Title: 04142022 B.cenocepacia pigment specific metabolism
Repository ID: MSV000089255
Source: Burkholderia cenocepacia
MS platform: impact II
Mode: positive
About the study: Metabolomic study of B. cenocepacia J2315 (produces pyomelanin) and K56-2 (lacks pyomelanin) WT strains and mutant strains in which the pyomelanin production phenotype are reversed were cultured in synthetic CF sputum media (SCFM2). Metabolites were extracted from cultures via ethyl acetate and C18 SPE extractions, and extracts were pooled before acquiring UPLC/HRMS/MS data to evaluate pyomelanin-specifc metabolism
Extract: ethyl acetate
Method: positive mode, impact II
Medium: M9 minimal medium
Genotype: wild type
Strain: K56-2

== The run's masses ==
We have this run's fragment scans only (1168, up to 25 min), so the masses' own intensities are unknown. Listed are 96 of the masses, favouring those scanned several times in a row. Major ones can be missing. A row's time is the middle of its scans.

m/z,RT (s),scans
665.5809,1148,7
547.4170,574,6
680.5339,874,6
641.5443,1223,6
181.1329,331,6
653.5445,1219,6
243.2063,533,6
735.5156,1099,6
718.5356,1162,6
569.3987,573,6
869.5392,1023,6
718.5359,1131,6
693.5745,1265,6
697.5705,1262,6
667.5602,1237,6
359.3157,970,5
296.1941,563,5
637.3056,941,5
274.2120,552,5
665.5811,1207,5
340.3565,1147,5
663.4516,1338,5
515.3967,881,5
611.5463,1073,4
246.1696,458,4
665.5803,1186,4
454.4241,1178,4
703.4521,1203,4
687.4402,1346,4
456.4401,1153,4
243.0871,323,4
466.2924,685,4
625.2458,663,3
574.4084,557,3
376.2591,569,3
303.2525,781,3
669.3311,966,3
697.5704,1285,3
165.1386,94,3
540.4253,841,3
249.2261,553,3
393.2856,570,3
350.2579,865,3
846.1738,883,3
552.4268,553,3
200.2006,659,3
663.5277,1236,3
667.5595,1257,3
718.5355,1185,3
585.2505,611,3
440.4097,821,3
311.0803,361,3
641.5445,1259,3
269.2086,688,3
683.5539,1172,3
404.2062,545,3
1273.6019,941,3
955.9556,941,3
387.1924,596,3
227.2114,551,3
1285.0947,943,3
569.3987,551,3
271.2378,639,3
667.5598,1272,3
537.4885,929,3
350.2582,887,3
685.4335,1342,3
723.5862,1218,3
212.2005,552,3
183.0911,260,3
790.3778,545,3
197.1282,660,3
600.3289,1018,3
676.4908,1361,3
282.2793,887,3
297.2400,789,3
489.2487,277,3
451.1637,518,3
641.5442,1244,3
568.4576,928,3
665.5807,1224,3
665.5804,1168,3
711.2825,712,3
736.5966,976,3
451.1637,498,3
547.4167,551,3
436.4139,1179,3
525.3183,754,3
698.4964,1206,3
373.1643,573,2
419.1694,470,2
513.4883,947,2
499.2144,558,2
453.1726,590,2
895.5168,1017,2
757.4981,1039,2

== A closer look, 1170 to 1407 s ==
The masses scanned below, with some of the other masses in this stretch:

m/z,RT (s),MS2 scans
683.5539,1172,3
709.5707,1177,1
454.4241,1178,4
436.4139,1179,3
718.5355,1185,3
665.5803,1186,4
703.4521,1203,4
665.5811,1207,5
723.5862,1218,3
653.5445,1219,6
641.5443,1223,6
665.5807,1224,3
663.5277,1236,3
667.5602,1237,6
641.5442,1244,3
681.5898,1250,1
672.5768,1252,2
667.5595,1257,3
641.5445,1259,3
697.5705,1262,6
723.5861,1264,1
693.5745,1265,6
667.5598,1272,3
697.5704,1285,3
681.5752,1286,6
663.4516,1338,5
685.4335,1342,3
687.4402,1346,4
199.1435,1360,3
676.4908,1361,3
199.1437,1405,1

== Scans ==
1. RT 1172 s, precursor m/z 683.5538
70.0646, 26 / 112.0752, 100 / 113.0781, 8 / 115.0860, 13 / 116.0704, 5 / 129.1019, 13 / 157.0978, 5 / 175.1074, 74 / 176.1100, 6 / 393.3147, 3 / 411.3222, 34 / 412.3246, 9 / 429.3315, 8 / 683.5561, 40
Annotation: Ion C39H75N2O7+, likely [M+H]+ of C39H74N2O7; structure open. Confidence 0.80. Class: Carboxylic acids and derivatives.
Assigned peaks:
  m/z 70.0646 C4H8N+
  m/z 112.0752 C6H10NO+
  m/z 115.0860 C5H11N2O+
  m/z 116.0704 C5H10NO2+
  m/z 129.1019 C6H13N2O+
  m/z 157.0978 C7H13N2O2+
  m/z 175.1074 C7H15N2O3+
  m/z 411.3222 C23H43N2O4+
  m/z 429.3315 C23H45N2O5+
  m/z 683.5561 C39H75N2O7+ (precursor)

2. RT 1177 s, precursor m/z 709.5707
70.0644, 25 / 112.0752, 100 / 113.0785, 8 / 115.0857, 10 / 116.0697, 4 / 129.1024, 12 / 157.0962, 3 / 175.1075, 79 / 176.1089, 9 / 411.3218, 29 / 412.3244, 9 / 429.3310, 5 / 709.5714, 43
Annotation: By mass alone: 129.1024 C6H13N2O+, 115.0857 C5H11N2O+, 70.0644 C4H8N+.

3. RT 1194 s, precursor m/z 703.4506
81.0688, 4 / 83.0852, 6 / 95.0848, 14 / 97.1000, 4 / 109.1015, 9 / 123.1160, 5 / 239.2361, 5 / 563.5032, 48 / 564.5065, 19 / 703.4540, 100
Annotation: By mass alone: 123.1160 C9H15+, 109.1015 C8H13+, 95.0848 C7H11+, 83.0852 C6H11+. Tentative formulas, best first: C35H69NaO10P+ 0.16.

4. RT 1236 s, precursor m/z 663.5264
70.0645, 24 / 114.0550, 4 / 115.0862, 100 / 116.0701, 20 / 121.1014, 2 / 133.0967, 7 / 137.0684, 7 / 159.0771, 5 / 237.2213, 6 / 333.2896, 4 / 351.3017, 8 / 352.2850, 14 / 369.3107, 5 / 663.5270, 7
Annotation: Ion C37H72N2NaO6+, likely [M+Na]+ of C37H72N2O6; structure open. Another ion of the same compound would help confirm this. Confidence 0.79.
Assigned peaks:
  m/z 70.0645 C4H8N+
  m/z 115.0862 C5H11N2O+
  m/z 116.0701 C5H10NO2+
  m/z 133.0967 C5H13N2O2+
  m/z 137.0684 C5H10N2NaO+
  m/z 237.2213 C16H29O+
  m/z 333.2896 C21H37N2O+
  m/z 352.2850 C21H38NO3+
  m/z 663.5270 C37H72N2NaO6+ (precursor)

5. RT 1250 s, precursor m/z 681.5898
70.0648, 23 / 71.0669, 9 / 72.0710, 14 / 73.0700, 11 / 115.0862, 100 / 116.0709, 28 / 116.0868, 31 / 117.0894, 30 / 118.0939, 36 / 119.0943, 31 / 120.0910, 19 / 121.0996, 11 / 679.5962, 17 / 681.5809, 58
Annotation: By mass alone: 116.0709 C5H10NO2+, 115.0862 C5H11N2O+, 70.0648 C4H8N+.

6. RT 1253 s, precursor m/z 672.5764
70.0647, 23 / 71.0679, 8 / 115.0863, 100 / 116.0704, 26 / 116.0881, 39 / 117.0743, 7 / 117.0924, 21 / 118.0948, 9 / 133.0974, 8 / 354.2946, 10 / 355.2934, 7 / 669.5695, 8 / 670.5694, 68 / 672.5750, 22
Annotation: By mass alone: 116.0704 C5H10NO2+, 115.0863 C5H11N2O+, 70.0647 C4H8N+.

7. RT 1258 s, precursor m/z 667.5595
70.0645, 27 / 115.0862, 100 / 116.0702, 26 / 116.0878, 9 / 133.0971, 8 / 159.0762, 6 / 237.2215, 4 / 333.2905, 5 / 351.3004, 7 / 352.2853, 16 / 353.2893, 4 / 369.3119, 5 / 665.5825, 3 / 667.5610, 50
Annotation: Ion C39H75N2O6+, likely [M+H]+ of C39H74N2O6; structure open. Confidence 0.87. Class: Carboxylic acids and derivatives.
Chance of each structure for C39H74N2O6 [M+H]+:
  CCCCCCC=CCCCCCCCC(O)CC(=O)OC(CCCCCCCCCCCCC)CC(=O)NC(CCCN)C(=O)O (in silico): 0.11
  none of these: 0.89
Assigned peaks:
  m/z 70.0645 C4H8N+
  m/z 115.0862 C5H11N2O+
  m/z 116.0702 C5H10NO2+
  m/z 133.0971 C5H13N2O2+
  m/z 159.0762 C6H11N2O3+
  m/z 333.2905 C21H37N2O+
  m/z 351.3004 C21H39N2O2+
  m/z 352.2853 C21H38NO3+
  m/z 369.3119 C21H41N2O3+
  m/z 667.5610 C39H75N2O6+ (precursor)

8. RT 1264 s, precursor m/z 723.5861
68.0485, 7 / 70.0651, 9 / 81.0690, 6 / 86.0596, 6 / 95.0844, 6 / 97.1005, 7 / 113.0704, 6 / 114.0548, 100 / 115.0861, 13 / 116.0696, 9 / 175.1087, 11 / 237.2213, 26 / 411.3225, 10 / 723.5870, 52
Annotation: By mass alone: 116.0696 C5H10NO2+, 115.0861 C5H11N2O+, 114.0548 C5H8NO2+, 113.0704 C5H9N2O+, 97.1005 C7H13+, 86.0596 C4H8NO+, 81.0690 C6H9+, 70.0651 C4H8N+. Tentative formulas, best first: C42H79N2O7+ 0.24.

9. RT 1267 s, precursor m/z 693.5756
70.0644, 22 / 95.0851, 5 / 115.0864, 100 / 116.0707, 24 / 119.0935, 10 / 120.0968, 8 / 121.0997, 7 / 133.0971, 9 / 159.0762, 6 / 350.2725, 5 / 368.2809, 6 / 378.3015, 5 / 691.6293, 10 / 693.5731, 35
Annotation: Ion C41H77N2O6+, likely [M+H]+ of C41H76N2O6; structure open. A better scan would help confirm this. Confidence 0.88.
Assigned peaks:
  m/z 70.0644 C4H8N+
  m/z 95.0851 C7H11+
  m/z 115.0864 C5H11N2O+
  m/z 116.0707 C5H10NO2+
  m/z 133.0971 C5H13N2O2+
  m/z 159.0762 C6H11N2O3+
  m/z 368.2809 C21H38NO4+
  m/z 378.3015 C23H40NO3+
  m/z 693.5731 C41H77N2O6+ (precursor)

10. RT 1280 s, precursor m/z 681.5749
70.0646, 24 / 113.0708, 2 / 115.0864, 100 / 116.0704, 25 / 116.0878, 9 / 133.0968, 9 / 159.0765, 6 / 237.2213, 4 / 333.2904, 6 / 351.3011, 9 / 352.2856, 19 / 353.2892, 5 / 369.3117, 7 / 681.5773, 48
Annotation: Tentatively CCCCCCCCCCCCCC(CC(=O)NC(CCCN)C(=O)O)OC(=O)CC(O)CCCCCCCC1CC1CCCCCC or a related isomer (C40H76N2O6, [M+H]+). Confidence 0.53. Class: Carboxylic acids and derivatives.
Assigned peaks:
  m/z 70.0646 C4H8N+
  m/z 115.0864 C5H11N2O+
  m/z 116.0704 C5H10NO2+
  m/z 133.0968 C5H13N2O2+
  m/z 159.0765 C6H11N2O3+
  m/z 237.2213 C16H29O+
  m/z 333.2904 C21H37N2O+
  m/z 351.3011 C21H39N2O2+
  m/z 352.2856 C21H38NO3+
  m/z 369.3117 C21H41N2O3+
  m/z 681.5773 C40H77N2O6+ (precursor)

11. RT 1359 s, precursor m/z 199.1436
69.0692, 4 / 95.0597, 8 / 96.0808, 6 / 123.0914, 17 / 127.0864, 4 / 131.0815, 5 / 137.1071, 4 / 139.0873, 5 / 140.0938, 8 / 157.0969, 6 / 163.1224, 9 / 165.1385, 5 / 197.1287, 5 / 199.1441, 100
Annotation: Ion formula probably C10H19N2O2+. Confidence 0.76.
Assigned peaks:
  m/z 69.0692 C5H9+
  m/z 95.0597 C5H7N2+
  m/z 96.0808 C6H10N+
  m/z 123.0914 C7H11N2+
  m/z 127.0864 C6H11N2O+
  m/z 131.0815 C5H11N2O2+
  m/z 137.1071 C8H13N2+
  m/z 139.0873 C7H11N2O+
  m/z 157.0969 C7H13N2O2+
  m/z 163.1224 C10H15N2+
  m/z 199.1441 C10H19N2O2+ (precursor)

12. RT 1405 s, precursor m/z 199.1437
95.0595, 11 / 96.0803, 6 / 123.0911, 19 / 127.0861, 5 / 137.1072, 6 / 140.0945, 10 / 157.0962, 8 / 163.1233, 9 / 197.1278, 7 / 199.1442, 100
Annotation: Ion C10H19N2O2+, likely [M+H]+ of C10H18N2O2; structure open. Confidence 0.84.
Chance of each structure for C10H18N2O2 [M+H]+:
  Cc1c(C(C)C)n(O)c(C(C)C)[n+]1[O-]: 0.07
  CC1CC(=NO)C(C(C)C)CC1=NO: 0.04
  none of these: 0.89
Assigned peaks:
  m/z 95.0595 C5H7N2+
  m/z 96.0803 C6H10N+
  m/z 123.0911 C7H11N2+
  m/z 127.0861 C6H11N2O+
  m/z 137.1072 C8H13N2+
  m/z 157.0962 C7H13N2O2+
  m/z 163.1233 C10H15N2+
  m/z 199.1442 C10H19N2O2+ (precursor)

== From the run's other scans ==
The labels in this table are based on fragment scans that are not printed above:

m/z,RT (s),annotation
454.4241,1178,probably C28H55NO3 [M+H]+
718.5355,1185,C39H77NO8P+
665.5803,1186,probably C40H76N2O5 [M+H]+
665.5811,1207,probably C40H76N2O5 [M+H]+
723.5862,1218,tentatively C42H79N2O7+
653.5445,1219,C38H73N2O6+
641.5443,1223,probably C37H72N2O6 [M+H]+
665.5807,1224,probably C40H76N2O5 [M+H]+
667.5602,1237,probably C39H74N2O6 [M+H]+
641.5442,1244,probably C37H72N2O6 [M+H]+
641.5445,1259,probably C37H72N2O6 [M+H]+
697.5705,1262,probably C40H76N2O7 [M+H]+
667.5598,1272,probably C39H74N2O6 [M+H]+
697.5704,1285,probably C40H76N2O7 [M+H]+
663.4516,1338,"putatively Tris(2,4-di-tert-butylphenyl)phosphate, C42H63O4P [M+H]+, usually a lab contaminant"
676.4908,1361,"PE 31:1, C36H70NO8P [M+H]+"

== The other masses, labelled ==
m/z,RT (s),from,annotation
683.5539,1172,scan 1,probably C39H74N2O7 [M+H]+
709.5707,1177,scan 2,not assigned
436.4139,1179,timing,probably [M+H-H2O]+ of the molecule that gives 454.4241 (C28H55NO3)
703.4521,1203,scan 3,not assigned
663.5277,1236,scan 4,probably C37H72N2O6 [M+Na]+
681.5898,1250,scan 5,not assigned
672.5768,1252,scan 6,not assigned
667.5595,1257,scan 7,probably C39H74N2O6 [M+H]+
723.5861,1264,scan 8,not assigned
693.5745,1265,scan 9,probably C41H76N2O6 [M+H]+
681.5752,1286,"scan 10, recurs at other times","tentatively CCCCCCCCCCCCCC(CC(=O)NC(CCCN)C(=O)O)OC(=O)CC(O)CCCCCCCC1CC1CCCCCC or an isomer, C40H76N2O6 [M+H]+ (perhaps background, or a peak's tail)"
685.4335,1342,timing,"probably [M+Na]+ of the molecule that gives 663.4516 (putatively Tris(2,4-di-tert-butylphenyl)phosphate), usually a lab contaminant"
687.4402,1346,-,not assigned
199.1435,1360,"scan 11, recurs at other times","tentatively C10H19N2O2+ (perhaps background, or a peak's tail)"
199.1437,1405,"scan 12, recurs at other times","probably C10H18N2O2 [M+H]+ (perhaps background, or a peak's tail)"

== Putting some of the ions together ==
- At 1178 s, 2 masses probably come from one molecule, C28H55NO3: 454.4241 [M+H]+ and 436.4139 [M+H-H2O]+.
- At 1338 s, 2 masses probably come from one molecule, putatively Tris(2,4-di-tert-butylphenyl)phosphate (C42H63O4P), usually a lab contaminant: 663.4516 [M+H]+ and 685.4335 [M+Na]+.